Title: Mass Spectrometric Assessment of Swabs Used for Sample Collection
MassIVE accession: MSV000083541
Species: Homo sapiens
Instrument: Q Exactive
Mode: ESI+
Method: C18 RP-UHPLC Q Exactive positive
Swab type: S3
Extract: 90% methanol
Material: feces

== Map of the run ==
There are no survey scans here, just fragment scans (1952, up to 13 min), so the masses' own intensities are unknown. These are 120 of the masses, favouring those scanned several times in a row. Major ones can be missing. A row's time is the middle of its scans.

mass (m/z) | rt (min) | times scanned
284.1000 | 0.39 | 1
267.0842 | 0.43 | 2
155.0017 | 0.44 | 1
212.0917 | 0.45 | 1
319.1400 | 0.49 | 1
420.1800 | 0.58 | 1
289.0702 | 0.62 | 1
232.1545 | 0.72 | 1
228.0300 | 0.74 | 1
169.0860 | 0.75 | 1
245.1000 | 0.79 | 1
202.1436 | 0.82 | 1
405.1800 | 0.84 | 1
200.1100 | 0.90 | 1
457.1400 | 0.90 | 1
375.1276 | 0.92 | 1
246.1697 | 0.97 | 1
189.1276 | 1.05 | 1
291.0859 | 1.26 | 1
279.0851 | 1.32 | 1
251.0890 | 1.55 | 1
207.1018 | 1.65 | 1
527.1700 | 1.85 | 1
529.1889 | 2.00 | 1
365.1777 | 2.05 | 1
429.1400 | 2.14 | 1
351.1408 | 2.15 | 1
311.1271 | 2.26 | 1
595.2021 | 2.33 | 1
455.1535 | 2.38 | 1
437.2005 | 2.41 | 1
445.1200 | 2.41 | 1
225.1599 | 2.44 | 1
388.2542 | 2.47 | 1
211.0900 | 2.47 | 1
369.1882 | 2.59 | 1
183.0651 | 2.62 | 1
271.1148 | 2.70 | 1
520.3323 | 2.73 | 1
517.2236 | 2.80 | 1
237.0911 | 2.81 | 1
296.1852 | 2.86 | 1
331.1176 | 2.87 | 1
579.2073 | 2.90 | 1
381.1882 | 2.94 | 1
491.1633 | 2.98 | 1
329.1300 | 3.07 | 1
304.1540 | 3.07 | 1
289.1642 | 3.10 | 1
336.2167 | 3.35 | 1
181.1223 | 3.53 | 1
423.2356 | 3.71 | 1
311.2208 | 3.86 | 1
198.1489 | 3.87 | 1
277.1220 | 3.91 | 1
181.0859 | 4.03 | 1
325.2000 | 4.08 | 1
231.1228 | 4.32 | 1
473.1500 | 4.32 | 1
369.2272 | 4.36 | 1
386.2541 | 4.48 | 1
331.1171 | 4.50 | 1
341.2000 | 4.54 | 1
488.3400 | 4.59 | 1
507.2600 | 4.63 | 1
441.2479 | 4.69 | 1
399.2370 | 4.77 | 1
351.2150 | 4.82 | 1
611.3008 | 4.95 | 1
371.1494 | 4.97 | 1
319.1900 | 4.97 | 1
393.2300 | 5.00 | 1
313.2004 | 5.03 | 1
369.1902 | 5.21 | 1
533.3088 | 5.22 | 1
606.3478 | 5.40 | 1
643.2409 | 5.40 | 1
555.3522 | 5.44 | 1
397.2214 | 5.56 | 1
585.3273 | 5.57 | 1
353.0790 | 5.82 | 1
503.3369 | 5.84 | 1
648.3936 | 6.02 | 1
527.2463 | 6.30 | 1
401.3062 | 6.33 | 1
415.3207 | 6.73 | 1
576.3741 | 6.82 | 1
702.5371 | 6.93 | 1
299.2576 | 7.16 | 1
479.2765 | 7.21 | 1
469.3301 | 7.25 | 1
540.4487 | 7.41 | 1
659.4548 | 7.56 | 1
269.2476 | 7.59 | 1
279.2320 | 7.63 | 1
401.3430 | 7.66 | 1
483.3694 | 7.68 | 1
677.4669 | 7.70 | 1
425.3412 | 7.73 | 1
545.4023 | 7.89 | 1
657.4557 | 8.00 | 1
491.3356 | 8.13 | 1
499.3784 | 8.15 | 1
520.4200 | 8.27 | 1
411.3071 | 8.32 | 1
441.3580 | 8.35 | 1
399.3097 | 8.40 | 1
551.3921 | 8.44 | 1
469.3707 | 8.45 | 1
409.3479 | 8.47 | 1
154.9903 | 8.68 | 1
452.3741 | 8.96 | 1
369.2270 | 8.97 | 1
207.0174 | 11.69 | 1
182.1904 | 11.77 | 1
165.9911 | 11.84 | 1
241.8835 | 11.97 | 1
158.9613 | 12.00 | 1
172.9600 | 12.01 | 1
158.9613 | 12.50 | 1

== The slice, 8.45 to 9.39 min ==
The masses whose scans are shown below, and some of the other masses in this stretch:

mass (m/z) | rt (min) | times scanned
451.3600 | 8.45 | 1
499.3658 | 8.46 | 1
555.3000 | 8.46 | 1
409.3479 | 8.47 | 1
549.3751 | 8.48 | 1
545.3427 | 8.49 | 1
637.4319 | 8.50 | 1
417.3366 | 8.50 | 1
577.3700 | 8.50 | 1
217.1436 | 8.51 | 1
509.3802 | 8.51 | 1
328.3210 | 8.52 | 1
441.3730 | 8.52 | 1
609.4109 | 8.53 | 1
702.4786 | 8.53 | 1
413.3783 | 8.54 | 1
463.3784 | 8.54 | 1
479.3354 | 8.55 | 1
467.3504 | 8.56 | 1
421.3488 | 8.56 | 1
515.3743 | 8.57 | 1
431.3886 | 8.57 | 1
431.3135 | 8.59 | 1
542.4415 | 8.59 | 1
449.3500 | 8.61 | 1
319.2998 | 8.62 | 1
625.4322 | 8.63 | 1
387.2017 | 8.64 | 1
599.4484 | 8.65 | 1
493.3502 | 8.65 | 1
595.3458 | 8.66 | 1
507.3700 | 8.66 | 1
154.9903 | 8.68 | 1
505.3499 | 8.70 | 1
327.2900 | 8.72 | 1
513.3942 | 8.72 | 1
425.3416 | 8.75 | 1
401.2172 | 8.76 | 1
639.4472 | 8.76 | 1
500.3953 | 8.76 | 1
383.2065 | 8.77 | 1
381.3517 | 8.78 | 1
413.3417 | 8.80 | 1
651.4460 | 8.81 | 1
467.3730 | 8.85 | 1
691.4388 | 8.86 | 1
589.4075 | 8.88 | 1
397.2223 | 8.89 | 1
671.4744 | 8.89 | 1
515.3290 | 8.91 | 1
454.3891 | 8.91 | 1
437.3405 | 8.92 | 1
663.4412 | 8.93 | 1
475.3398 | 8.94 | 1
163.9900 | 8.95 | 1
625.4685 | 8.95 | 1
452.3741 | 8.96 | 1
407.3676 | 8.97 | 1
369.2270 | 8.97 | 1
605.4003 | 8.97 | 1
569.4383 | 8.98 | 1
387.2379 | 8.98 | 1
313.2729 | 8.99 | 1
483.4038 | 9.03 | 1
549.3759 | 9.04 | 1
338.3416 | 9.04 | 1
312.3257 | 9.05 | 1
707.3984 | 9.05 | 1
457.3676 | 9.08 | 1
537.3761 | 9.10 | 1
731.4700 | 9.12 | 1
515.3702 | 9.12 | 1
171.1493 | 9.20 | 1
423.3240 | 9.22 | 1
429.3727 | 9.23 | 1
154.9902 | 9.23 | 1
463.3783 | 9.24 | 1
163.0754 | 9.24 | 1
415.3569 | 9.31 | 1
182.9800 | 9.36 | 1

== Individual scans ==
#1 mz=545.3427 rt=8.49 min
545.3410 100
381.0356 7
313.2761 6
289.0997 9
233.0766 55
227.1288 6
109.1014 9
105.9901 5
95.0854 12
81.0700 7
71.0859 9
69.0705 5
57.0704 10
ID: Small ions: 109.1014 C8H13+, 95.0854 C7H11+, 81.0700 C6H9+, 71.0859 C5H11+, 69.0705 C5H9+, 57.0704 C4H9+.

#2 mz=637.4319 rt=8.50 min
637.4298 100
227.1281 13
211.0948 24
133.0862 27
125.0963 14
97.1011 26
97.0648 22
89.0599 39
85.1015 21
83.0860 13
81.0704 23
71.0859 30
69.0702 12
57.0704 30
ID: Formula candidates: C36H61O9+ 0.60. Under C36H61O9+: fragment formulas: 227.1281 C12H19O4+, 97.1011 C7H13+, 97.0648 C6H9O+, 85.1015 C6H13+, 83.0860 C6H11+, 81.0704 C6H9+, 71.0859 C5H11+, 69.0702 C5H9+, 57.0704 C4H9+.

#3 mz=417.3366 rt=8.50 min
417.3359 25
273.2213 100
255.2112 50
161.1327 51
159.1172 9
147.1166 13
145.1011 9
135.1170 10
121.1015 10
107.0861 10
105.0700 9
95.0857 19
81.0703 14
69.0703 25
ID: Level 2: Tigogenin | C27H44O3 | [M+H]+ | C12(CCC(C)CO1)OC1CC3C4CCC5CC(O)CCC5(C)C4CCC3(C)C1C2C No standard was run, so an isomer is possible.
Peak assignments: 417.3359 = precursor; 273.2213 = C19H29O+ loss of C8H16O2; 255.2112 = C19H27+ loss of C8H18O3; 161.1327 = C12H17+; 159.1172 = C12H15+; 147.1166 = C11H15+; 145.1011 = C11H13+; 135.1170 = C10H15+; 107.0861 = C8H11+; 105.0700 = C8H9+; 95.0857 = C7H11+; 81.0703 = C6H9+; 69.0703 = C5H9+

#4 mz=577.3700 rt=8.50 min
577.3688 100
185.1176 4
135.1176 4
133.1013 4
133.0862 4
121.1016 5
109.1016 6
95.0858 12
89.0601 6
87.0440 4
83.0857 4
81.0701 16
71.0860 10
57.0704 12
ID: Formula candidates: C28H53N2O10+ 0.13. Small ions: 135.1176 C10H15+, 109.1016 C8H13+, 95.0858 C7H11+, 89.0601 C4H9O2+, 87.0440 C4H7O2+, 83.0857 C6H11+, 81.0701 C6H9+, 71.0860 C5H11+, 57.0704 C4H9+.

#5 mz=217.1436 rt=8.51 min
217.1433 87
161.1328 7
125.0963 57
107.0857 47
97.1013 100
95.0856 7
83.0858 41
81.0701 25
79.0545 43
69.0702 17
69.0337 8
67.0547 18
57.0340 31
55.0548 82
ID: A weak lead: MG 8:0;O, C11H22O5, [M+H-H2O]+. Confidence 0.93.
Peak assignments: 217.1433 = precursor; 107.0857 = C8H11+; 97.1013 = C7H13+ loss of C4H8O4; 95.0856 = C7H11+ loss of C4H10O4; 83.0858 = C6H11+ loss of C5H10O4; 81.0701 = C6H9+ loss of C5H12O4; 79.0545 = C6H7+; 69.0702 = C5H9+ loss of C6H12O4; 69.0337 = C4H5O+ loss of C7H16O3; 67.0547 = C5H7+ loss of C6H14O4; 57.0340 = C3H5O+ loss of C8H16O3; 55.0548 = C4H7+ loss of C7H14O4

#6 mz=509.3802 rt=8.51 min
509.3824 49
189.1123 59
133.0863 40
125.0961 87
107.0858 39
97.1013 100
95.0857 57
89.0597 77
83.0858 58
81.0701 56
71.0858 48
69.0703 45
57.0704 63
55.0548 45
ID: Ion formula probably C30H53O6+. Confidence 0.59.
Peak assignments: 509.3824 = precursor; 189.1123 = C9H17O4+; 107.0858 = C8H11+; 97.1013 = C7H13+; 95.0857 = C7H11+; 83.0858 = C6H11+; 81.0701 = C6H9+; 71.0858 = C5H11+; 69.0703 = C5H9+; 57.0704 = C4H9+; 55.0548 = C4H7+

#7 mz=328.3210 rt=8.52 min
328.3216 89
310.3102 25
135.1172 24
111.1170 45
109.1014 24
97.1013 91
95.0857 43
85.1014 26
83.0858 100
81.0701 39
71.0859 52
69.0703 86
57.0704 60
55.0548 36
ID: The ion is C20H42NO2+. Confidence 1.00.
Peak assignments: 328.3216 = precursor; 310.3102 = C20H40NO+ loss of H2O; 135.1172 = C10H15+; 111.1170 = C8H15+; 109.1014 = C8H13+; 97.1013 = C7H13+; 95.0857 = C7H11+; 85.1014 = C6H13+; 83.0858 = C6H11+; 81.0701 = C6H9+; 71.0859 = C5H11+; 69.0703 = C5H9+; 57.0704 = C4H9+; 55.0548 = C4H7+

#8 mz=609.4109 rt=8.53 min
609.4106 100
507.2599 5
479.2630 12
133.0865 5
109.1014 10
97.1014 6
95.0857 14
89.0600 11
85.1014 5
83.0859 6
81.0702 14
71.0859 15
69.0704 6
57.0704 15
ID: Formula candidates: C33H57N2O8+ 0.41. Small ions: 109.1014 C8H13+, 97.1014 C7H13+, 95.0857 C7H11+, 89.0600 C4H9O2+, 85.1014 C6H13+, 83.0859 C6H11+, 81.0702 C6H9+, 71.0859 C5H11+, 69.0704 C5H9+, 57.0704 C4H9+.

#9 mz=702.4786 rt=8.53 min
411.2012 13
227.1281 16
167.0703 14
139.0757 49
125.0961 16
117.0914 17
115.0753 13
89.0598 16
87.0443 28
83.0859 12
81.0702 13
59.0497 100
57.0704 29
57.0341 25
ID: Formula candidates: C37H68NO11+ 0.75. If right, neutral C37H64O11, [M+NH4]+. Under C37H68NO11+: assigned product ions: 227.1281 C12H19O4+, 167.0703 C9H11O3+, 139.0757 C8H11O2+, 117.0914 C6H13O2+, 115.0753 C6H11O2+, 87.0443 C4H7O2+, 83.0859 C6H11+, 81.0702 C6H9+, 59.0497 C3H7O+, 57.0704 C4H9+, 57.0341 C3H5O+.

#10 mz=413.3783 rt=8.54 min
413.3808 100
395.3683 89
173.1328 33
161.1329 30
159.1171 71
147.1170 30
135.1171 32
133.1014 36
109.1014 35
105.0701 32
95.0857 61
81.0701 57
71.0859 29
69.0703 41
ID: Formula only (level 4): ion C29H49O+; adduct uncertain.
Peak assignments: 413.3808 = precursor; 395.3683 = C29H47+ loss of H2O; 173.1328 = C13H17+; 161.1329 = C12H17+; 159.1171 = C12H15+; 147.1170 = C11H15+; 135.1171 = C10H15+; 109.1014 = C8H13+; 105.0701 = C8H9+; 95.0857 = C7H11+; 81.0701 = C6H9+; 71.0859 = C5H11+; 69.0703 = C5H9+

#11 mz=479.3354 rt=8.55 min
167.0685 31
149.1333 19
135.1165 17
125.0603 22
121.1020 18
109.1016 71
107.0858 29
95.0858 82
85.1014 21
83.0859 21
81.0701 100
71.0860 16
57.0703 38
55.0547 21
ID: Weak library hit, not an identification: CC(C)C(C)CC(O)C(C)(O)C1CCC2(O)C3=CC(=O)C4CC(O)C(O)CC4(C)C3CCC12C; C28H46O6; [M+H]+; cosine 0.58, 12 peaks. Formula candidates: C28H47O6+ 0.49. Small ions: 149.1333 C11H17+, 135.1165 C10H15+, 125.0603 C7H9O2+, 109.1016 C8H13+, 107.0858 C8H11+, 95.0858 C7H11+, 85.1014 C6H13+, 83.0859 C6H11+, 81.0701 C6H9+, 71.0860 C5H11+, 57.0703 C4H9+, 55.0547 C4H7+.

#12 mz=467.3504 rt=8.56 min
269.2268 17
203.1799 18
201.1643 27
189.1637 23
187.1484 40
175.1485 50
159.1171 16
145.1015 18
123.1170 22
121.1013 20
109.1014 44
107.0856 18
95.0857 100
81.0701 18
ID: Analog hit: methyl betulonate | C=C(C)C1CCC2(C(=O)OC)CCC3(C)C(CCC4C5(C)CCC(=O)C(C)(C)C5CCC43C)C12 | [M+H-H2O]+ | delta +15.9949 | +O. That gives C31H47O3+. Reads as an extra oxygen (hydroxylated or oxidized form). Treat the relationship as a lead only.
Peak assignments: 203.1799 = C15H23+; 201.1643 = C15H21+; 189.1637 = C14H21+; 187.1484 = C14H19+; 175.1485 = C13H19+; 159.1171 = C12H15+; 145.1015 = C11H13+; 123.1170 = C9H15+; 109.1014 = C8H13+; 107.0856 = C8H11+; 95.0857 = C7H11+; 81.0701 = C6H9+

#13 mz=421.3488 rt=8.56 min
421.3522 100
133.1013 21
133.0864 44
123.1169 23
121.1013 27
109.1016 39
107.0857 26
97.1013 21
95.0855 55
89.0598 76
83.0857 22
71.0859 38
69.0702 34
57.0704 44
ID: Small ions: 123.1169 C9H15+, 109.1016 C8H13+, 107.0857 C8H11+, 97.1013 C7H13+, 95.0855 C7H11+, 89.0598 C4H9O2+, 83.0857 C6H11+, 71.0859 C5H11+, 69.0702 C5H9+, 57.0704 C4H9+.

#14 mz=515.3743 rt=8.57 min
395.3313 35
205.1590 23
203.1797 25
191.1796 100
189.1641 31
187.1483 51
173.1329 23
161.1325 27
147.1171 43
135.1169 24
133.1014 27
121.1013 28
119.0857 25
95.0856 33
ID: C32H51O5+; most likely C32H50O5 as [M+H]+. No structure assigned. Confidence 0.87.
Peak assignments: 395.3313 = C28H43O+ loss of C4H8O4; 205.1590 = C14H21O+; 203.1797 = C15H23+; 191.1796 = C14H23+; 189.1641 = C14H21+; 187.1483 = C14H19+; 173.1329 = C13H17+; 161.1325 = C12H17+; 147.1171 = C11H15+; 135.1169 = C10H15+; 119.0857 = C9H11+; 95.0856 = C7H11+
Candidates for C32H50O5 [M+H]+, with the chance of each: COC(=O)C12CCC(C(C)=O)C1C1CCC3C4(C)CCC(OC(C)=O)C(C)(C)C4CCC3(C)C1(C)CC2 13%; other 87%

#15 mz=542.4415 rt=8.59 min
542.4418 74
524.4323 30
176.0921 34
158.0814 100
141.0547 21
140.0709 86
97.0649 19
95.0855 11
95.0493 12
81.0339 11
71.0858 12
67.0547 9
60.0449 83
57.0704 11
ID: Level 4: C31H59NO6 | [M+H]+.
Peak assignments: 542.4418 = precursor; 524.4323 = C31H58NO5+ loss of H2O; 176.0921 = C7H14NO4+; 158.0814 = C7H12NO3+; 141.0547 = C7H9O3+; 140.0709 = C7H10NO2+; 97.0649 = C6H9O+; 95.0855 = C7H11+; 95.0493 = C6H7O+; 81.0339 = C5H5O+; 71.0858 = C5H11+; 67.0547 = C5H7+; 60.0449 = C2H6NO+; 57.0704 = C4H9+

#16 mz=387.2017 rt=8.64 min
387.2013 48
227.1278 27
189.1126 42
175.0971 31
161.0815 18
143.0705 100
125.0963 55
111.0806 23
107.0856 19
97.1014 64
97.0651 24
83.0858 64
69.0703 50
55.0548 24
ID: The ion is C19H31O8+. Confidence 0.96.
Peak assignments: 387.2013 = precursor; 227.1278 = C12H19O4+ loss of C7H12O4; 189.1126 = C9H17O4+ loss of C10H14O4; 175.0971 = C8H15O4+; 161.0815 = C7H13O4+; 143.0705 = C7H11O3+; 111.0806 = C7H11O+; 107.0856 = C8H11+; 97.1014 = C7H13+; 97.0651 = C6H9O+; 83.0858 = C6H11+; 69.0703 = C5H9+; 55.0548 = C4H7+

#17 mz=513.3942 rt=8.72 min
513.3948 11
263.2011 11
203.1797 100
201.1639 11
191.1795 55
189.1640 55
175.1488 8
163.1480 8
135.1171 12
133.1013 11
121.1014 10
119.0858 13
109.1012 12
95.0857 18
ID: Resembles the [M+H]+ spectrum of Ursolic acid 3-acetate (CC(=O)OC1CCC2(C)C(CCC3(C)C2CC=C2C4C(C)C(C)CCC4(C(=O)O)CCC23C)C1(C)C, m/z 499.3782); the precursor differs by +CH2. Formula C33H52O4, [M+H]+. Most simply one more CH2 (methylated form or homolog), position undetermined. The formula is firmer than the structure.
Peak assignments: 513.3948 = precursor; 263.2011 = C17H27O2+; 203.1797 = C15H23+; 201.1639 = C15H21+; 191.1795 = C14H23+; 189.1640 = C14H21+; 175.1488 = C13H19+; 163.1480 = C12H19+; 135.1171 = C10H15+; 119.0858 = C9H11+; 109.1012 = C8H13+; 95.0857 = C7H11+

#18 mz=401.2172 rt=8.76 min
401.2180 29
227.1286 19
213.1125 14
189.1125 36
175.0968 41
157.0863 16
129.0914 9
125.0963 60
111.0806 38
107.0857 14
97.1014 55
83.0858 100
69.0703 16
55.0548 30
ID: Ion formula probably C20H33O8+. Confidence 0.70.
Peak assignments: 401.2180 = precursor; 227.1286 = C12H19O4+ loss of C8H14O4; 213.1125 = C11H17O4+ loss of C9H16O4; 189.1125 = C9H17O4+; 175.0968 = C8H15O4+; 157.0863 = C8H13O3+; 129.0914 = C7H13O2+; 111.0806 = C7H11O+; 107.0857 = C8H11+; 97.1014 = C7H13+; 83.0858 = C6H11+; 69.0703 = C5H9+; 55.0548 = C4H7+

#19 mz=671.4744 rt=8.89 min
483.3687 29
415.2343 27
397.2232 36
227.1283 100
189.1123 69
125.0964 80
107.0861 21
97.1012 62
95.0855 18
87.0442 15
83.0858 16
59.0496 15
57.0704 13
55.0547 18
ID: Ion formula probably C37H67O10+.
Peak assignments: 483.3687 = C28H51O6+ loss of C9H16O4; 415.2343 = C21H35O8+; 397.2232 = C21H33O7+; 227.1283 = C12H19O4+; 189.1123 = C9H17O4+; 107.0861 = C8H11+; 97.1012 = C7H13+; 95.0855 = C7H11+; 87.0442 = C4H7O2+; 83.0858 = C6H11+; 59.0496 = C3H7O+; 57.0704 = C4H9+; 55.0547 = C4H7+

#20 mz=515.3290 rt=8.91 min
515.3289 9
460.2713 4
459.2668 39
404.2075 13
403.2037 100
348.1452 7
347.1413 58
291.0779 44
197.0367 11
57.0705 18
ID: C31H48O4P+; most likely C31H47O4P as [M+H]+. No structure assigned. Confidence 0.81.
Peak assignments: 515.3289 = precursor; 459.2668 = C27H40O4P+ loss of C4H8; 403.2037 = C23H32O4P+ loss of C8H16; 347.1413 = C19H24O4P+ loss of C12H24; 291.0779 = C15H16O4P+; 197.0367 = C9H10O3P+; 57.0705 = C4H9+

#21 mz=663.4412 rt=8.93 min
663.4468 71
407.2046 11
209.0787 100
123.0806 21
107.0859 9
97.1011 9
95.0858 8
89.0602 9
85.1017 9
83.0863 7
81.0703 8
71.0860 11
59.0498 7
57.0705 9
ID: Formula candidates: C36H64NaO9+ 0.28. Small ions: 123.0806 C8H11O+, 107.0859 C8H11+, 97.1011 C7H13+, 95.0858 C7H11+, 89.0602 C4H9O2+, 85.1017 C6H13+, 83.0863 C6H11+, 81.0703 C6H9+, 71.0860 C5H11+, 59.0498 C3H7O+, 57.0705 C4H9+.

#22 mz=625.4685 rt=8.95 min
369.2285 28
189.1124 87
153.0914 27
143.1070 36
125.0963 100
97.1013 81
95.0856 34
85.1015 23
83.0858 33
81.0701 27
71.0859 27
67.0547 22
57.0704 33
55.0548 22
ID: Formula candidates: C36H65O8+ 0.52. If right, neutral C36H64O8, [M+H]+. Under C36H65O8+: assigned ions: 369.2285 C20H33O6+, 189.1124 C9H17O4+, 153.0914 C9H13O2+, 143.1070 C8H15O2+, 97.1013 C7H13+, 95.0856 C7H11+, 85.1015 C6H13+, 83.0858 C6H11+, 81.0701 C6H9+, 71.0859 C5H11+, 67.0547 C5H7+, 57.0704 C4H9+, 55.0548 C4H7+.

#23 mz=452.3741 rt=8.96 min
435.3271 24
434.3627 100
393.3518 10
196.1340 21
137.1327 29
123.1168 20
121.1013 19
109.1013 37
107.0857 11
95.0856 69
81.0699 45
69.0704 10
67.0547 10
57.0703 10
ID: The ion is C27H50NO4+. Confidence 0.99.
Peak assignments: 434.3627 = C27H48NO3+ loss of H2O; 196.1340 = C11H18NO2+; 137.1327 = C10H17+; 123.1168 = C9H15+; 109.1013 = C8H13+; 107.0857 = C8H11+; 95.0856 = C7H11+; 81.0699 = C6H9+; 69.0704 = C5H9+; 67.0547 = C5H7+; 57.0703 = C4H9+

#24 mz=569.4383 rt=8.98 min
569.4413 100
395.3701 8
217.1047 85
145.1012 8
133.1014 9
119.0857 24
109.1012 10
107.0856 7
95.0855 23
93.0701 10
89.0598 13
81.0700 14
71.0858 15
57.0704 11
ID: Formula candidates: C31H62NaO7+ 0.17. Small ions: 145.1012 C11H13+, 119.0857 C9H11+, 109.1012 C8H13+, 107.0856 C8H11+, 95.0855 C7H11+, 93.0701 C7H9+, 89.0598 C4H9O2+, 81.0700 C6H9+, 71.0858 C5H11+, 57.0704 C4H9+.

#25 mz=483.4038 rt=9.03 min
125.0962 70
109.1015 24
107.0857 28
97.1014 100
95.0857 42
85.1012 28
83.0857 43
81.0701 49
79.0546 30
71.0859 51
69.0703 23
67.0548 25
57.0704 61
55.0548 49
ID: [M+H-H2O]+ of C29H56O6; a weak lead is CCCCCCCCCCCCCCCCC(=O)OCC(CO)OC(=O)CCCCCCCOC or something close to it. Confidence 0.50.
Peak assignments: 109.1015 = C8H13+; 107.0857 = C8H11+; 97.1014 = C7H13+; 95.0857 = C7H11+; 85.1012 = C6H13+; 83.0857 = C6H11+; 81.0701 = C6H9+; 79.0546 = C6H7+; 71.0859 = C5H11+; 69.0703 = C5H9+; 67.0548 = C5H7+; 57.0704 = C4H9+; 55.0548 = C4H7+

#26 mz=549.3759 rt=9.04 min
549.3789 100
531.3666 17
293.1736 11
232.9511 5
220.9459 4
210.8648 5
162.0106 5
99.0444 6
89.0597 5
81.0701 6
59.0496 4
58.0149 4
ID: Ion formula probably C30H54NaO7+. Confidence 0.74.
Peak assignments: 549.3789 = precursor; 531.3666 = C30H52NaO6+ loss of H2O; 293.1736 = C15H26NaO4+; 99.0444 = C5H7O2+; 81.0701 = C6H9+; 59.0496 = C3H7O+

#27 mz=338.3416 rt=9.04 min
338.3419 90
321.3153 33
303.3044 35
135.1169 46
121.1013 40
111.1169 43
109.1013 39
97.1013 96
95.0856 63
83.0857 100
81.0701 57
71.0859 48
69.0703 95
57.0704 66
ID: C22H44NO+; most likely C22H43NO as [M+H]+. No structure assigned. Confidence 0.95.
Peak assignments: 338.3419 = precursor; 321.3153 = C22H41O+ loss of NH3; 303.3044 = C22H39+ loss of H2O + NH3; 135.1169 = C10H15+; 111.1169 = C8H15+; 109.1013 = C8H13+; 97.1013 = C7H13+; 95.0856 = C7H11+; 83.0857 = C6H11+; 81.0701 = C6H9+; 71.0859 = C5H11+; 69.0703 = C5H9+; 57.0704 = C4H9+

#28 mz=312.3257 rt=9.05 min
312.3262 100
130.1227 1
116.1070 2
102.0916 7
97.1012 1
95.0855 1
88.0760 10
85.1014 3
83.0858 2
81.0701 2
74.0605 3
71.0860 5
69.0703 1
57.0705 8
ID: [M+H]+ of C20H41NO; a weak lead is Icosanamide, CCCCCCCCCCCCCCCCCCCC(N)=O or something close to it. Confidence 0.53.
Peak assignments: 312.3262 = precursor; 130.1227 = C7H16NO+ loss of C13H26; 116.1070 = C6H14NO+ loss of C14H28; 102.0916 = C5H12NO+; 97.1012 = C7H13+; 95.0855 = C7H11+; 88.0760 = C4H10NO+; 85.1014 = C6H13+; 83.0858 = C6H11+; 81.0701 = C6H9+; 74.0605 = C3H8NO+; 71.0860 = C5H11+; 69.0703 = C5H9+; 57.0705 = C4H9+
Candidates for C20H41NO [M+H]+, with the chance of each: Icosanamide, CCCCCCCCCCCCCCCCCCCC(N)=O 35%; other 65%

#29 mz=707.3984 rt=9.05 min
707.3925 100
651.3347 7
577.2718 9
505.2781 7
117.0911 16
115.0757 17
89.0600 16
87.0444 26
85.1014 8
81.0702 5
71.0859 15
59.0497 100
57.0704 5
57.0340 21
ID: Formula candidates: C31H64O15P+ 0.68; C36H60NaO12+ 0.13. If right, neutral C31H63O15P, [M+H]+. Under C31H64O15P+: assigned product ions: 651.3347 C27H56O15P+, 505.2781 C21H46O11P+, 117.0911 C6H13O2+, 115.0757 C6H11O2+, 89.0600 C4H9O2+, 87.0444 C4H7O2+, 85.1014 C6H13+, 81.0702 C6H9+, 71.0859 C5H11+, 59.0497 C3H7O+, 57.0704 C4H9+, 57.0340 C3H5O+.

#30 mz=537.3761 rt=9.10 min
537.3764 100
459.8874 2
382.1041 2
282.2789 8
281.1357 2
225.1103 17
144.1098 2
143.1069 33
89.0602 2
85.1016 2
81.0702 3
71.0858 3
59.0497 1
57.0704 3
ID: Small ions: 143.1069 C8H15O2+, 85.1016 C6H13+, 81.0702 C6H9+, 71.0858 C5H11+, 57.0704 C4H9+.

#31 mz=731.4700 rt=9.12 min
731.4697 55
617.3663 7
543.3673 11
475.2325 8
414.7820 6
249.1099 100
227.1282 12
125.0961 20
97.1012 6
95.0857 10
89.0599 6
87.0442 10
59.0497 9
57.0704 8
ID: Formula candidates: C40H68NaO10+ 0.51. If right, neutral C40H68O10, [M+Na]+. Under C40H68NaO10+: peaks explained: 617.3663 C33H54NaO9+, 475.2325 C24H36NaO8+, 249.1099 C12H18NaO4+, 227.1282 C12H19O4+, 97.1012 C7H13+, 95.0857 C7H11+, 87.0442 C4H7O2+, 59.0497 C3H7O+, 57.0704 C4H9+.

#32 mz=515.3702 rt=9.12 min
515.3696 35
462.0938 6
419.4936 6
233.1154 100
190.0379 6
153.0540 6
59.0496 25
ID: Ion formula probably C30H52NaO5+. Confidence 0.68.
Peak assignments: 515.3696 = precursor; 233.1154 = C12H18NaO3+; 153.0540 = C8H9O3+; 59.0496 = C3H7O+

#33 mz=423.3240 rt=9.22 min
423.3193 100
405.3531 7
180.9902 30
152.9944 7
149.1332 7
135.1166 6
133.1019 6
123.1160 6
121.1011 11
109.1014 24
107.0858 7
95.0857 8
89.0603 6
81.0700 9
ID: Small ions: 149.1332 C11H17+, 135.1166 C10H15+, 109.1014 C8H13+, 107.0858 C8H11+, 95.0857 C7H11+, 89.0603 C4H9O2+, 81.0700 C6H9+.

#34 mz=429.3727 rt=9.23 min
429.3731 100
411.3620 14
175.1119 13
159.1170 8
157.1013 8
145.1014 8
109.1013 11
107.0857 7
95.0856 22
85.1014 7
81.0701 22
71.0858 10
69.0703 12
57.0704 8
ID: [M+H]+ of C29H48O2; a weak lead is CCC(CCC(C)C1CCC2C3C(=O)C=C4CC(O)CCC4(C)C3CCC12C)C(C)C or something close to it. Confidence 0.51. Class: Steroids and steroid derivatives.
Peak assignments: 429.3731 = precursor; 411.3620 = C29H47O+ loss of H2O; 175.1119 = C12H15O+; 159.1170 = C12H15+; 157.1013 = C12H13+; 145.1014 = C11H13+; 109.1013 = C8H13+; 107.0857 = C8H11+; 95.0856 = C7H11+; 85.1014 = C6H13+; 81.0701 = C6H9+; 71.0858 = C5H11+; 69.0703 = C5H9+; 57.0704 = C4H9+
Candidates for C29H48O2 [M+H]+, with the chance of each: CCC(CCC(C)C1CCC2C3C(=O)C=C4CC(O)CCC4(C)C3CCC12C)C(C)C 28%; Stigmastane-3,6-dione, CCC(CCC(C)C1CCC2C3CC(=O)C4CC(=O)CCC4(C)C3CCC12C)C(C)C 8%; CCC(CCC(C)C1CCC2C3C(C=O)=C4CC(O)CCC4(C)C3CCC12C)C(C)C 4%; CCC(CCC(C)C1CCC2C3C(=O)C(=O)C4CCCCC4(C)C3CCC12C)C(C)C 3%; other 57%

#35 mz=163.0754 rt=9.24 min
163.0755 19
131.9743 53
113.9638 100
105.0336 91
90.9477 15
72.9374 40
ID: The ion is C10H11O2+. Much of the strong signal is not assigned to this ion.

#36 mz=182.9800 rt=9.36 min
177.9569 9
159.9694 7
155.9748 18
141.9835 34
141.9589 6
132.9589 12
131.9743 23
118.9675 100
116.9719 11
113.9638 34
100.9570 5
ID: Likely inorganic or metal-containing ion. Confidence 0.80.

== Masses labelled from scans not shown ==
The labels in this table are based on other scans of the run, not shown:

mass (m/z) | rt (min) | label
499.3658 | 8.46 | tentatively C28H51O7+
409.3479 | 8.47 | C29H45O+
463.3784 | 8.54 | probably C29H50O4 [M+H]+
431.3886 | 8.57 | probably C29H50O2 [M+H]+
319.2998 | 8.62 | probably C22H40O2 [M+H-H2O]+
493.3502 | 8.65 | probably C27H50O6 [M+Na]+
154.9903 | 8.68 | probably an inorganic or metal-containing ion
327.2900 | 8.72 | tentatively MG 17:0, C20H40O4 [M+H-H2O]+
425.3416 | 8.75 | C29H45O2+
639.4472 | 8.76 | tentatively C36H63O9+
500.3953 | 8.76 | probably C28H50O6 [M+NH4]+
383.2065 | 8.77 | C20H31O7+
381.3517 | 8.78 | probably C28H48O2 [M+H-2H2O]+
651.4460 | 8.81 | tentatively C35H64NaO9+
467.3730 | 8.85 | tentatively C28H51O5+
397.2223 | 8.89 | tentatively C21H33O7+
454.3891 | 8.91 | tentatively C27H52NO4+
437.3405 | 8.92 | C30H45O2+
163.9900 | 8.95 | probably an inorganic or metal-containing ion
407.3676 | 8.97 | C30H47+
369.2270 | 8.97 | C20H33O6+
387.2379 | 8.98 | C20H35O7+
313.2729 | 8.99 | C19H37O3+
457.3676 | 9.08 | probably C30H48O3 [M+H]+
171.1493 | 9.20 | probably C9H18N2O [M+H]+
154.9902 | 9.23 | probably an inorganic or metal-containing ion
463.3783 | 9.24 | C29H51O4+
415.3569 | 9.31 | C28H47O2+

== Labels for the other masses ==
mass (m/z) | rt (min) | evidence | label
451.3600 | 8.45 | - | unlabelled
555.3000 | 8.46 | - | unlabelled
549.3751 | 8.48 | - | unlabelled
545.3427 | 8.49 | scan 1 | unlabelled
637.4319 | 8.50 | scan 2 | unlabelled
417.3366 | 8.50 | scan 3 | putatively Tigogenin, C27H44O3 [M+H]+
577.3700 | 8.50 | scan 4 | unlabelled
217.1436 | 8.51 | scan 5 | tentatively MG 8:0;O, C11H22O5 [M+H-H2O]+
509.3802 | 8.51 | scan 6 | tentatively C30H53O6+
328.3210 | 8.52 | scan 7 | C20H42NO2+
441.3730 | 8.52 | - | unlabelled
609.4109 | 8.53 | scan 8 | unlabelled
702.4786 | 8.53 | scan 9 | unlabelled
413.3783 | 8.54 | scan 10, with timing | probably [M+H-H2O]+ of the molecule that gives 431.3886 (C29H50O2)
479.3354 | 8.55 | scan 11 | unlabelled
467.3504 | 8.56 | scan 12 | C31H47O3+
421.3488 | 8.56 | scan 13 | unlabelled
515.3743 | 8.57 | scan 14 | probably C32H50O5 [M+H]+
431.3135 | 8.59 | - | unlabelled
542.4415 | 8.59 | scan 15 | probably C31H59NO6 [M+H]+
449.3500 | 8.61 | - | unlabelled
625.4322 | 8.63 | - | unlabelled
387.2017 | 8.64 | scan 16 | C19H31O8+
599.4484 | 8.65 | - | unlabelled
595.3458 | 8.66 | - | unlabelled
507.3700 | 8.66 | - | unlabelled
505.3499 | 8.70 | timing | probably [M+Na]+ of the molecule that gives 500.3953 (C28H50O6)
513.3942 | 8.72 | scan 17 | probably C33H52O4 [M+H]+
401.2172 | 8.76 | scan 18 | tentatively C20H33O8+
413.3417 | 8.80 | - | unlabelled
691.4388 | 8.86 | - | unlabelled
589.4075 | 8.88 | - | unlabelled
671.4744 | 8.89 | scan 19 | tentatively C37H67O10+
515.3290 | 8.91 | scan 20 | probably C31H47O4P [M+H]+
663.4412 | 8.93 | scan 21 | unlabelled
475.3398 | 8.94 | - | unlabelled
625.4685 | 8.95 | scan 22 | unlabelled
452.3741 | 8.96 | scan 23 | C27H50NO4+
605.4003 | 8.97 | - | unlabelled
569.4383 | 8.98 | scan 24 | unlabelled
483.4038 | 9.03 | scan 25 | tentatively CCCCCCCCCCCCCCCCC(=O)OCC(CO)OC(=O)CCCCCCCOC or an isomer, C29H56O6 [M+H-H2O]+
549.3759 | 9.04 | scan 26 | tentatively C30H54NaO7+
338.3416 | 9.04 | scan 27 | probably C22H43NO [M+H]+
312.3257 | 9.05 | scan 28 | tentatively Icosanamide or an isomer, C20H41NO [M+H]+
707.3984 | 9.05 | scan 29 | unlabelled
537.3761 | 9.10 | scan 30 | unlabelled
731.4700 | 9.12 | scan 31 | unlabelled
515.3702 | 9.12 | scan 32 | tentatively C30H52NaO5+
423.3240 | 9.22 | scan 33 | unlabelled
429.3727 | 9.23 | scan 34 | tentatively CCC(CCC(C)C1CCC2C3C(=O)C=C4CC(O)CCC4(C)C3CCC12C)C(C)C or an isomer, C29H48O2 [M+H]+
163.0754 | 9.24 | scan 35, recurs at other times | probably C10H11O2+ (the spectrum may be mixed) (perhaps background, or a peak's tail)
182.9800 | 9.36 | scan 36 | probably an inorganic or metal-containing ion

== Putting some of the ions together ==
- At 8.57 min, 2 masses probably come from one molecule, C29H50O2: 431.3886 [M+H]+ and 413.3783 [M+H-H2O]+.
- At 8.76 min, 2 masses probably come from one molecule, C28H50O6: 500.3953 [M+NH4]+ and 505.3499 [M+Na]+.